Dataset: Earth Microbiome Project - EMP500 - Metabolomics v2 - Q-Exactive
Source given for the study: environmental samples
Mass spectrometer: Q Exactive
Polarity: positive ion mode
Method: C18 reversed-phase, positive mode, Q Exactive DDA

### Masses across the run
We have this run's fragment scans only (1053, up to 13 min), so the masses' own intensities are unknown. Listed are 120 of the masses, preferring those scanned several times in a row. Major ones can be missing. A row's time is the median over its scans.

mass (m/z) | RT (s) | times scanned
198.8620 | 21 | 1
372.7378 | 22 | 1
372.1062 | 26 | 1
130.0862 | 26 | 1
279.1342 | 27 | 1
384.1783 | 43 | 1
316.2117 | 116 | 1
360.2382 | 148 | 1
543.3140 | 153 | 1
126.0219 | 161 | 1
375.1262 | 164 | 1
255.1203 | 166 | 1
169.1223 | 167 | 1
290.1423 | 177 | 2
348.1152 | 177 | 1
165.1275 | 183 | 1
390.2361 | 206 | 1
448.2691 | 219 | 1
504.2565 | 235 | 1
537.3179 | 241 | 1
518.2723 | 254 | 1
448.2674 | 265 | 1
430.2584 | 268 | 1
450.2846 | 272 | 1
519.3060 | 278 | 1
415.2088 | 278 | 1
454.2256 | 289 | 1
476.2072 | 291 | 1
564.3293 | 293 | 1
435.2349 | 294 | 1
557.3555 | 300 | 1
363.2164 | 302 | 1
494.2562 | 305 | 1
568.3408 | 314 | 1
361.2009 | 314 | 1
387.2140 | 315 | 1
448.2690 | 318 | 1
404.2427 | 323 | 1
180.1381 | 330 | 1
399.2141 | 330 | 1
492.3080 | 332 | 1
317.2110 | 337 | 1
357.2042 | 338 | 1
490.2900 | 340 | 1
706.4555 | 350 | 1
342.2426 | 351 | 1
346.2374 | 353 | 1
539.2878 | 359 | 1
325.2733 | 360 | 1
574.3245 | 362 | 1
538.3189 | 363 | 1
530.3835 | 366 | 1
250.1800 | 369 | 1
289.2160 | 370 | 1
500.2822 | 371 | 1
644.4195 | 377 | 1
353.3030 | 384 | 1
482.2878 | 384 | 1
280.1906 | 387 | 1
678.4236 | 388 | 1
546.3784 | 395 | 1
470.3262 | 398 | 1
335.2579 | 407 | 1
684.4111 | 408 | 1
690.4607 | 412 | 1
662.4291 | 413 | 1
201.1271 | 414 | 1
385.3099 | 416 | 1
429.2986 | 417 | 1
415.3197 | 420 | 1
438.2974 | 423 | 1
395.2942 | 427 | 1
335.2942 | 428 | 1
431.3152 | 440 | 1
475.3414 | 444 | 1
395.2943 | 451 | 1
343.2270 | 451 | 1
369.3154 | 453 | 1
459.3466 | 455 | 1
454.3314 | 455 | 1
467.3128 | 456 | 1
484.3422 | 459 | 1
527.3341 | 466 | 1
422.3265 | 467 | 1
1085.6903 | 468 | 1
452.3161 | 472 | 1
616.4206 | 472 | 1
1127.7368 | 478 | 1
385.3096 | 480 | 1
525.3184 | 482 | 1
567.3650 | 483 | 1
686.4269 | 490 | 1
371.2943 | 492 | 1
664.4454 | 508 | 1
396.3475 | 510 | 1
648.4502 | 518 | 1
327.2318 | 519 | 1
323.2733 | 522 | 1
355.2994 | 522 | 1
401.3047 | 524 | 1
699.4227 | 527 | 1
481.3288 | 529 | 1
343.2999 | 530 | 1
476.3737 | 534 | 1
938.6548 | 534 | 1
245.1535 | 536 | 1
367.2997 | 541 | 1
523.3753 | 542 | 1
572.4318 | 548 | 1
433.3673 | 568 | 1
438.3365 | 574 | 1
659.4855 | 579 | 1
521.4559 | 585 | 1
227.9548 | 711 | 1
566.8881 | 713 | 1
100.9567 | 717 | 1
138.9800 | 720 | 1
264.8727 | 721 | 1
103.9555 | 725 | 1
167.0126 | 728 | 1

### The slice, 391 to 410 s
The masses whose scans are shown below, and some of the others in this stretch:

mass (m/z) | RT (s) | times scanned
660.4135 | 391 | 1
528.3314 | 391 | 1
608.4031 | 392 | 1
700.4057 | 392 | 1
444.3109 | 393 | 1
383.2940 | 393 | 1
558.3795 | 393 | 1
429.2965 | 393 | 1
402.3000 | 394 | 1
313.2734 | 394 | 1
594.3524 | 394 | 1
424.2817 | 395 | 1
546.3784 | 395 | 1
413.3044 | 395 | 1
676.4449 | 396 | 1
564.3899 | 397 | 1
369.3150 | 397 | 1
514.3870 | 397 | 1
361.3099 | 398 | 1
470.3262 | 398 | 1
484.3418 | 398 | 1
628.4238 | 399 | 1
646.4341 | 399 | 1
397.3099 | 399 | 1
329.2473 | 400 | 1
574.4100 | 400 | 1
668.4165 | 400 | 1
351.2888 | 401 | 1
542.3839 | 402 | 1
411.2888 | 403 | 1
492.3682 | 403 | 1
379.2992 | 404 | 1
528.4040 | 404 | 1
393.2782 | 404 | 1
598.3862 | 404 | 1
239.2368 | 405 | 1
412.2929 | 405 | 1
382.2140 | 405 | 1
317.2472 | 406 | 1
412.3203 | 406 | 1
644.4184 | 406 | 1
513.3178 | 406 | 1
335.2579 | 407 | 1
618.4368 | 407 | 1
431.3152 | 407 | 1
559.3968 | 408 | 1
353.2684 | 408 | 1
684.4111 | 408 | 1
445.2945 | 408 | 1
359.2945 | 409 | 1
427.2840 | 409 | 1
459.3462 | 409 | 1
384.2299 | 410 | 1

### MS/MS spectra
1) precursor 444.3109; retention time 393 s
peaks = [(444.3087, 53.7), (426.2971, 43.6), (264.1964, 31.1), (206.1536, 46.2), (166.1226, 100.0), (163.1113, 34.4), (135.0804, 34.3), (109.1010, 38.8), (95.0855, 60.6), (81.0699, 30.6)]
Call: Peaks explained: 166.1226 C10H16NO+, 95.0855 C7H11+. Best ion formula, uncertain: C27H42NO4+.

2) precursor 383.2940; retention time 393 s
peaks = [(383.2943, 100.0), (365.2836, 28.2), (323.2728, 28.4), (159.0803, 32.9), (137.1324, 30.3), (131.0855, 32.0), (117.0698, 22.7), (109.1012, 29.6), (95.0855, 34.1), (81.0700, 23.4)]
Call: Fragment formulas: 159.0803 C11H11O+, 131.0855 C10H11+, 95.0855 C7H11+. The ion is C26H39O2+.

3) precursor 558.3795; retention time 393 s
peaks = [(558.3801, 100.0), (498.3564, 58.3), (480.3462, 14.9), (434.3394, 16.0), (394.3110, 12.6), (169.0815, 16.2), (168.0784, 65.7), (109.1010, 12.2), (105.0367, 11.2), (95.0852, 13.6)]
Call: Best ion formula, uncertain: C33H52NO6+. This ion alone may not settle the call.

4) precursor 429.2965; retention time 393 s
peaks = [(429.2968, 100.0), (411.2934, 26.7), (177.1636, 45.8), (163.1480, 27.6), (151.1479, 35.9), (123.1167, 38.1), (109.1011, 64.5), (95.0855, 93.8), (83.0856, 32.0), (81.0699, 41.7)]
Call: Best ion formula, uncertain: C25H42NaO4+. This ion alone may not settle the call.

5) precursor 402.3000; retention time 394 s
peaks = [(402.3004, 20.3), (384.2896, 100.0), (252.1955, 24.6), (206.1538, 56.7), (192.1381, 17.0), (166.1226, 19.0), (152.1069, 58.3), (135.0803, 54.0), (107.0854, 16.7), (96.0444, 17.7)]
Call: The ion is C25H40NO3+.

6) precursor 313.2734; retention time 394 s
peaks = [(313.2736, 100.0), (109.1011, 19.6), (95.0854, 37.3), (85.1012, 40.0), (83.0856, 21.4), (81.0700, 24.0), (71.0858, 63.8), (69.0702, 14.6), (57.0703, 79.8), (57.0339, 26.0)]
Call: The ion is C19H37O3+. Likely class: Glycerolipids.

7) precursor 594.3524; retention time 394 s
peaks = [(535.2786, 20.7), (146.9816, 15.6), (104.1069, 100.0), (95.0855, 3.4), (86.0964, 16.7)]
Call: Tentatively the lipid LPC 22:4 (C30H54NO7P, [M+Na]+).

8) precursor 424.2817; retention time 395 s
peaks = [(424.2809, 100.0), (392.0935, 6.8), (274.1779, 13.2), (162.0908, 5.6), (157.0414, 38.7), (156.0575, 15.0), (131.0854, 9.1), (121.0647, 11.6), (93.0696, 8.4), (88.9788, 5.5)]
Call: Ion C25H39NNaO3+, likely [M+Na]+ of C25H39NO3; structure open. This ion alone may not settle the call.

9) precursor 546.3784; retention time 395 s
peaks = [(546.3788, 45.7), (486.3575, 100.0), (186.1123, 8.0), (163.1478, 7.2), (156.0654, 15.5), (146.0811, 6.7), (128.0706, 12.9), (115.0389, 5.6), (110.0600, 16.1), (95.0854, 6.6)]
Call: Best ion formula, uncertain: C32H52NO6+.

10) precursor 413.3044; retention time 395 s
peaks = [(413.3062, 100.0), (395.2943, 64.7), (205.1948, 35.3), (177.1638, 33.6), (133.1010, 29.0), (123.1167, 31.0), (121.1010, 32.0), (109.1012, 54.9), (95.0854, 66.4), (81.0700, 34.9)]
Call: Fragment formulas: 109.1012 C8H13+, 95.0854 C7H11+, 81.0700 C6H9+. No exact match. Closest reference: Obeticholic acid, CCC1C(O)C2C3CCC(C(C)CCC(=O)O)C3(C)CCC2C2(C)CCC(O)CC12 ([M+H-2H2O]+ 385.3101), shifted by +27.9949 (+CO). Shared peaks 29, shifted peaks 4. That gives C27H41O3+. The scaffold is a hypothesis.

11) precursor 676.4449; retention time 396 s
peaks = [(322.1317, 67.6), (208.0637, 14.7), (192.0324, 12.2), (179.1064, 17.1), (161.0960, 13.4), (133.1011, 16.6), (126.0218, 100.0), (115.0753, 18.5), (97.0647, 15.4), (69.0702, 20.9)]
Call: Ranked ion formulas (unconfirmed): C35H66NO9S+, score 0.82. Small ions: 115.0753 C6H11O2+, 97.0647 C6H9O+, 69.0702 C5H9+.

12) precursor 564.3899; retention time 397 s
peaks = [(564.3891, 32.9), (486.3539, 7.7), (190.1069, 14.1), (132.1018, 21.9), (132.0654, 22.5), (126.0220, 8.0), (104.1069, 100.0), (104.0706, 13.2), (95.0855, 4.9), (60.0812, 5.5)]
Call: Best ion formula, uncertain: C32H54NO7+.

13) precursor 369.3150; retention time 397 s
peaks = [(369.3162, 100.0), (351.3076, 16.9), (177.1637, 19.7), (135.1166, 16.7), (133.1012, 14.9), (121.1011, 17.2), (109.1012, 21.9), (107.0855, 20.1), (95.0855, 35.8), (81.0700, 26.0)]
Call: The ion is C26H41O+.

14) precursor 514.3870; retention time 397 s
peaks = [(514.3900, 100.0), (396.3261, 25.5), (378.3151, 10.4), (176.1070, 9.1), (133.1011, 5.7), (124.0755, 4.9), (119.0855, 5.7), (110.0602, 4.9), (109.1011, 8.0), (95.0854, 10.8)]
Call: Small ions: 124.0755 C7H10NO+, 119.0855 C9H11+, 110.0602 C6H8NO+, 109.1011 C8H13+, 95.0854 C7H11+.

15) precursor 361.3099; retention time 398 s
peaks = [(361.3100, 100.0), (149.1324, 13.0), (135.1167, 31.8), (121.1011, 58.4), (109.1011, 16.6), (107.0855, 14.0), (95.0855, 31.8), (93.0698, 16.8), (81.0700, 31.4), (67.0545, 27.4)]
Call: Tentatively the lipid FA 24:3;O (C24H42O3, [M+H-H2O]+).

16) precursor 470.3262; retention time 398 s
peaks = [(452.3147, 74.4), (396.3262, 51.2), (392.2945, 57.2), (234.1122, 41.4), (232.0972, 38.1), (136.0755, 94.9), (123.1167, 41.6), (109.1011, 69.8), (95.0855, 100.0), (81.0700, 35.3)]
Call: The ion is C29H44NO4+.

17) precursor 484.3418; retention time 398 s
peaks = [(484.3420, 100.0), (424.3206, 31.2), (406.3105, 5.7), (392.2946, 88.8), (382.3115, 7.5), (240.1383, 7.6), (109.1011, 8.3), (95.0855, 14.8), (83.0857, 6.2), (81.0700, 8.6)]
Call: The ion is C30H46NO4+.

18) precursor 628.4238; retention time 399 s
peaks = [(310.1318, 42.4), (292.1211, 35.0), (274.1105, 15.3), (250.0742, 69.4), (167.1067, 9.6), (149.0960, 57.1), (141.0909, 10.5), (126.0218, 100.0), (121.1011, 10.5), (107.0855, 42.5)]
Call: Ranked ion formulas (unconfirmed): C34H62NO7S+, score 0.83. Small ions: 167.1067 C10H15O2+, 149.0960 C10H13O+, 141.0909 C8H13O2+, 107.0855 C8H11+.

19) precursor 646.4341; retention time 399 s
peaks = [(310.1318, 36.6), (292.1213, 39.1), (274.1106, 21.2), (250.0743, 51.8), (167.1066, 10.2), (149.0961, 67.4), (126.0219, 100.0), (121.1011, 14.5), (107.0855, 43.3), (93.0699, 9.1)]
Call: Ranked ion formulas (unconfirmed): C34H64NO8S+, score 0.14. Small ions: 167.1066 C10H15O2+, 149.0961 C10H13O+, 107.0855 C8H11+, 93.0699 C7H9+.

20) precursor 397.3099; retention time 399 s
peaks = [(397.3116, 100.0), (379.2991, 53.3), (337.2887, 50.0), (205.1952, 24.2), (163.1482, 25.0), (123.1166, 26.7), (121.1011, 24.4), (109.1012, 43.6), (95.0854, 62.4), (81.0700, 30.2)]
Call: The ion is C27H41O2+.

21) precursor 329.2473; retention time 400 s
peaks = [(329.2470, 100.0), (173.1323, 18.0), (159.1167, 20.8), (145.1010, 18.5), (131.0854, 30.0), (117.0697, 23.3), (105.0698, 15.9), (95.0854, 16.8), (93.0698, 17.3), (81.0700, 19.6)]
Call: Likely the lipid FA 22:5;O (C22H34O3, [M+H-H2O]+).

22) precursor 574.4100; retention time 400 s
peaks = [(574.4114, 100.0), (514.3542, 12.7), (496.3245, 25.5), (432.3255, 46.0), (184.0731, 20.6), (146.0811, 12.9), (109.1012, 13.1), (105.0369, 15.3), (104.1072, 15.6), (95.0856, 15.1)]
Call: Small ions: 146.0811 C6H12NO3+, 109.1012 C8H13+, 104.1072 C5H14NO+, 95.0856 C7H11+. Commonly read as 104.1072 (choline), though other structures fit.

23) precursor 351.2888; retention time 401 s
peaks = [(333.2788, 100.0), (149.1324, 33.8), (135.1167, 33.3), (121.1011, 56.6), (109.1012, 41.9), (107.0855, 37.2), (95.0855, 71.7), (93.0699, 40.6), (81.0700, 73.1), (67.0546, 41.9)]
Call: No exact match. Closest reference: FA 18:2;O ([M+H]+ 297.2424), shifted by +54.0470 (+C4H6). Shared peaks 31, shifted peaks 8. Ion C22H39O3+, neutral C22H38O3. The link is tentative.

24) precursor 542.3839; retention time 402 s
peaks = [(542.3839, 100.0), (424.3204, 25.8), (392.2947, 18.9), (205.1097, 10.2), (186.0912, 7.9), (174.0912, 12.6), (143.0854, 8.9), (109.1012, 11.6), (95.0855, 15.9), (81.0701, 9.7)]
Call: Best ion formula, uncertain: C33H52NO5+.

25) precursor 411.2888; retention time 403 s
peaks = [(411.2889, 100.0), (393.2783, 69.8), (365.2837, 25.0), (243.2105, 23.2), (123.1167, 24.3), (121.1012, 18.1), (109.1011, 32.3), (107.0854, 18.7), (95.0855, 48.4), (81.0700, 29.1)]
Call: Fragment formulas: 393.2783 C27H37O2+, 109.1011 C8H13+, 95.0855 C7H11+. The ion is C27H39O3+.

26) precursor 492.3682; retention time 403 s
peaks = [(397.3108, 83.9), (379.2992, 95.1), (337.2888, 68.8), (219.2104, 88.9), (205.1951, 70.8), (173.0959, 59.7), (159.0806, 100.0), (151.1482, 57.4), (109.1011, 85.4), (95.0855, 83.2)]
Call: Assigned ions: 379.2992 C27H39O+, 219.2104 C16H27+, 159.0806 C11H11O+. Tentatively CCC1(C)CCCC2(C)C1CCC1(C)C2CC(OC(C)=O)C23CC(O)C2C(C(C)=O)C(O)CC13 or a related isomer (C29H46O5, [M+NH4]+).

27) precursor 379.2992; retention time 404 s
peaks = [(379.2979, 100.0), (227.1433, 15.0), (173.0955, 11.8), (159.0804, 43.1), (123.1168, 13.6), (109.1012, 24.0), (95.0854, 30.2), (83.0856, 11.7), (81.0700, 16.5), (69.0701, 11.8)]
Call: Best ion formula, uncertain: C27H39O+.

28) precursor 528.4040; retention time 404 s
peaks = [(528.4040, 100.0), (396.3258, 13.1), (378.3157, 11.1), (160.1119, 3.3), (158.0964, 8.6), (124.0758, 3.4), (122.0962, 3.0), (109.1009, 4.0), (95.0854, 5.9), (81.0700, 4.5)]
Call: Assigned product ions: 396.3258 C27H42NO+, 378.3157 C27H40N+, 158.0964 C11H12N+, 109.1009 C8H13+, 95.0854 C7H11+, 81.0700 C6H9+. The ion is C33H54NO4+.

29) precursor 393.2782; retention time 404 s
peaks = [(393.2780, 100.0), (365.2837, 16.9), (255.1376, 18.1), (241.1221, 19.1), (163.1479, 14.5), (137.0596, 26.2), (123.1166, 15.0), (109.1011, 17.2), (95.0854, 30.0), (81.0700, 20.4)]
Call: The ion is C27H37O2+.

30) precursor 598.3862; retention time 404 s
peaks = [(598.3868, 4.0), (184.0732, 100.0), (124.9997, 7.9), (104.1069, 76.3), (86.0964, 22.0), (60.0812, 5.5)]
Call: Fragments are those of a lysophosphatidylcholine. Mass fits LPC 24:5, C32H56NO7P, as [M+H]+.

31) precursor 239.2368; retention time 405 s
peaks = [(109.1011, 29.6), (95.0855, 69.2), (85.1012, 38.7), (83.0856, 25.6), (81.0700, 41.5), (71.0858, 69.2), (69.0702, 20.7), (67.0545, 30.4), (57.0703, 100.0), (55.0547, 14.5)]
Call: Fragments: 95.0855 C7H11+, 85.1012 C6H13+, 81.0700 C6H9+, 71.0858 C5H11+, 67.0545 C5H7+, 57.0703 C4H9+. The ion is C16H31O+. Likely class: Fatty Acyls.

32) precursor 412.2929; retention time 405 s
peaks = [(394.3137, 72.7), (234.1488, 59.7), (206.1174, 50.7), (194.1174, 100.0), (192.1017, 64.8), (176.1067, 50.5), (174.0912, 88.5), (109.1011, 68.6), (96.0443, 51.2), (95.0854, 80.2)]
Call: Best ion formula, uncertain: C27H39O3+. What was isolated is the M+1 isotope of that ion.

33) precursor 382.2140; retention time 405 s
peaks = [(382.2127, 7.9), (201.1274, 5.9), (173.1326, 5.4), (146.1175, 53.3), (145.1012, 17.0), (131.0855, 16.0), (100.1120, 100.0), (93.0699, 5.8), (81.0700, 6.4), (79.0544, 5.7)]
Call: Ranked ion formulas (unconfirmed): C20H33NO4P+, score 0.70; C21H33ClNO3+, score 0.11. Small ions: 146.1175 C7H16NO2+, 145.1012 C11H13+, 131.0855 C10H11+, 100.1120 C6H14N+, 81.0700 C6H9+.

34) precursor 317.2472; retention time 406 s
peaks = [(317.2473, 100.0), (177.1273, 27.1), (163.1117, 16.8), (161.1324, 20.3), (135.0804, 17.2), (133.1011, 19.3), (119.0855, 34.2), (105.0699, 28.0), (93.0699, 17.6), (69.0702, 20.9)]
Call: The ion is C21H33O2+.

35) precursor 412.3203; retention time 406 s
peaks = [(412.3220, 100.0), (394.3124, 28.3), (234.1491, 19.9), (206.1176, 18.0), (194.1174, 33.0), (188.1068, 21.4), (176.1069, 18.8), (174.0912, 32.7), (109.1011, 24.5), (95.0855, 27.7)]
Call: Best ion formula, uncertain: C27H42NO2+.

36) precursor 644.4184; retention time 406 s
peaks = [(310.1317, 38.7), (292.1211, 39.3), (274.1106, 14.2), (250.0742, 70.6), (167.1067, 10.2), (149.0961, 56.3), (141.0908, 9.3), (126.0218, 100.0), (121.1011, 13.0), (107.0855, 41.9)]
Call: Ranked ion formulas (unconfirmed): C34H62NO8S+, score 0.14. Small ions: 167.1067 C10H15O2+, 149.0961 C10H13O+, 141.0908 C8H13O2+, 107.0855 C8H11+.

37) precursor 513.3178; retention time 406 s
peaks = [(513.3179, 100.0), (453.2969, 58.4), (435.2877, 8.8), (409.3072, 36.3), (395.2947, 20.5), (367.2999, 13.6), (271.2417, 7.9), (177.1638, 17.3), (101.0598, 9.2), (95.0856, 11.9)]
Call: Ion C29H46NaO6+, likely [M+Na]+ of C29H46O6; structure open.

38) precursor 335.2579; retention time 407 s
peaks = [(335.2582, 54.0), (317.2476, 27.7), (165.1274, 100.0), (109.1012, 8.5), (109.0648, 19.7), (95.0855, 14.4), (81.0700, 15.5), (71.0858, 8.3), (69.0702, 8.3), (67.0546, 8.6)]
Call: The ion is C21H35O3+.

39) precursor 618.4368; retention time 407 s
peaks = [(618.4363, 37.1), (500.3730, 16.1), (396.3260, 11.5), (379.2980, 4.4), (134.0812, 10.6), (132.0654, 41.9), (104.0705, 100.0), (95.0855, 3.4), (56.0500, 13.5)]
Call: Ranked ion formulas (unconfirmed): C36H60NO7+, score 0.61. Assuming C36H60NO7+: fragment formulas: 132.0654 C5H10NO3+, 104.0705 C4H10NO2+.

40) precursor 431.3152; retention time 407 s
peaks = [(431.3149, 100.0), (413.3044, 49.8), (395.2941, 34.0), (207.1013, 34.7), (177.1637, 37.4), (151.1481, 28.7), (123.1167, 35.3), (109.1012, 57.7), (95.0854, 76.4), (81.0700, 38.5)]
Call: Ion C27H43O4+, likely [M+H]+ of C27H42O4; structure open.

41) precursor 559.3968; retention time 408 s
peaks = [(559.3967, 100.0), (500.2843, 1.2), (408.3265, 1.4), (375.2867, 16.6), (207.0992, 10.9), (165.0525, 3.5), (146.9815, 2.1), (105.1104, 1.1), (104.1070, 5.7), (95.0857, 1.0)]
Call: Best ion formula, uncertain: C32H56NaO6+. This ion alone may not settle the call.

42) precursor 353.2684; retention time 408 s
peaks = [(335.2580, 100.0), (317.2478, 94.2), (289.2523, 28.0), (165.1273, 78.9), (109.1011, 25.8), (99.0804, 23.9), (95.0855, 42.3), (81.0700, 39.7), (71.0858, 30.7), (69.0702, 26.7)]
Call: Assigned product ions: 335.2580 C21H35O3+, 317.2478 C21H33O2+, 165.1273 C11H17O+, 95.0855 C7H11+. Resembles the [M+H]+ spectrum of FA 18:2;O (m/z 297.2424); the precursor differs by +C3H4O. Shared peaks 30, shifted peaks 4. That gives C21H36O4 ([M+H]+). The formula is firmer than the structure.

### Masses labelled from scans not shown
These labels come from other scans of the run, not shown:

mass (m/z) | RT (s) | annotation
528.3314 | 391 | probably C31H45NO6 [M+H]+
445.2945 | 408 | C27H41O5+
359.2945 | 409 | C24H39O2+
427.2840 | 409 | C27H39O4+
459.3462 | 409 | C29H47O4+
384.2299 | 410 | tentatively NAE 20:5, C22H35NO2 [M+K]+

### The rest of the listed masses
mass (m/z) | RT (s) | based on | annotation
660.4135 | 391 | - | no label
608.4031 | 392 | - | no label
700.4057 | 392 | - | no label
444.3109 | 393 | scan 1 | tentatively C27H42NO4+
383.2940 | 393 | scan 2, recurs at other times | C26H39O2+ (perhaps background, or a peak's tail)
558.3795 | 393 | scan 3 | tentatively C33H52NO6+
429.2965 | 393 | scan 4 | tentatively C25H42NaO4+
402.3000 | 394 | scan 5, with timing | probably [M+H]+ of the molecule that gives 424.2817 (C25H39NO3)
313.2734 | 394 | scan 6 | C19H37O3+
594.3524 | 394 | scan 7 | tentatively LPC 22:4, C30H54NO7P [M+Na]+
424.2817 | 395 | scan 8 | probably C25H39NO3 [M+Na]+
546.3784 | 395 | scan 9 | tentatively C32H52NO6+
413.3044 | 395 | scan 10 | C27H41O3+
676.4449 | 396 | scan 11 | no label
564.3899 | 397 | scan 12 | tentatively C32H54NO7+
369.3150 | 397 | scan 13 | C26H41O+
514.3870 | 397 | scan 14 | no label
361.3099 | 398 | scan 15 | tentatively FA 24:3;O, C24H42O3 [M+H-H2O]+
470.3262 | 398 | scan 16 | C29H44NO4+
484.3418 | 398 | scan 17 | C30H46NO4+
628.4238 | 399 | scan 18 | no label
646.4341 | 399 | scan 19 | no label
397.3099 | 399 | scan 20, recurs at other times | C27H41O2+ (perhaps background, or a peak's tail)
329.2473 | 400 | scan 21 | likely FA 22:5;O, C22H34O3 [M+H-H2O]+
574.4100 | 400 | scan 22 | no label
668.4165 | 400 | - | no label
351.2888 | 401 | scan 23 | probably C22H38O3 [M+H]+
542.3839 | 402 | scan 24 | tentatively C33H52NO5+
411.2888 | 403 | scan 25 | C27H39O3+
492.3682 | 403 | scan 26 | tentatively CCC1(C)CCCC2(C)C1CCC1(C)C2CC(OC(C)=O)C23CC(O)C2C(C(C)=O)C(O)CC13 or an isomer, C29H46O5 [M+NH4]+
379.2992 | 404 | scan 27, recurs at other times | tentatively C27H39O+ (perhaps background, or a peak's tail)
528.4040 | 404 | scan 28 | C33H54NO4+
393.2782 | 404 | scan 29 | C27H37O2+
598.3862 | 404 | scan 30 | LPC 24:5, C32H56NO7P [M+H]+
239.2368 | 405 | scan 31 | C16H31O+
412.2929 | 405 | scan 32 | perhaps an isotope peak of C27H39O3+
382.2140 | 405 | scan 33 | no label
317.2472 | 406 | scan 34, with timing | probably [M+H-2H2O]+ of the molecule that gives 353.2684 (C21H36O4)
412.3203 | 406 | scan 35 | tentatively C27H42NO2+
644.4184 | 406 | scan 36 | no label
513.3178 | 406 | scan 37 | probably C29H46O6 [M+Na]+
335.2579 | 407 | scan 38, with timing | probably [M+H-H2O]+ of the molecule that gives 353.2684 (C21H36O4)
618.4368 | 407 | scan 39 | no label
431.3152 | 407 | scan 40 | probably C27H42O4 [M+H]+
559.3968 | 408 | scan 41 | tentatively C32H56NaO6+
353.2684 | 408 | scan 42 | probably C21H36O4 [M+H]+
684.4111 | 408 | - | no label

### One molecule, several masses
- At 395 s, 2 masses probably come from one molecule, C25H39NO3: 424.2817 [M+Na]+ and 402.3000 [M+H]+.
- At 408 s, 3 masses probably come from one molecule, C21H36O4: 353.2684 [M+H]+, 335.2579 [M+H-H2O]+ and 317.2472 [M+H-2H2O]+.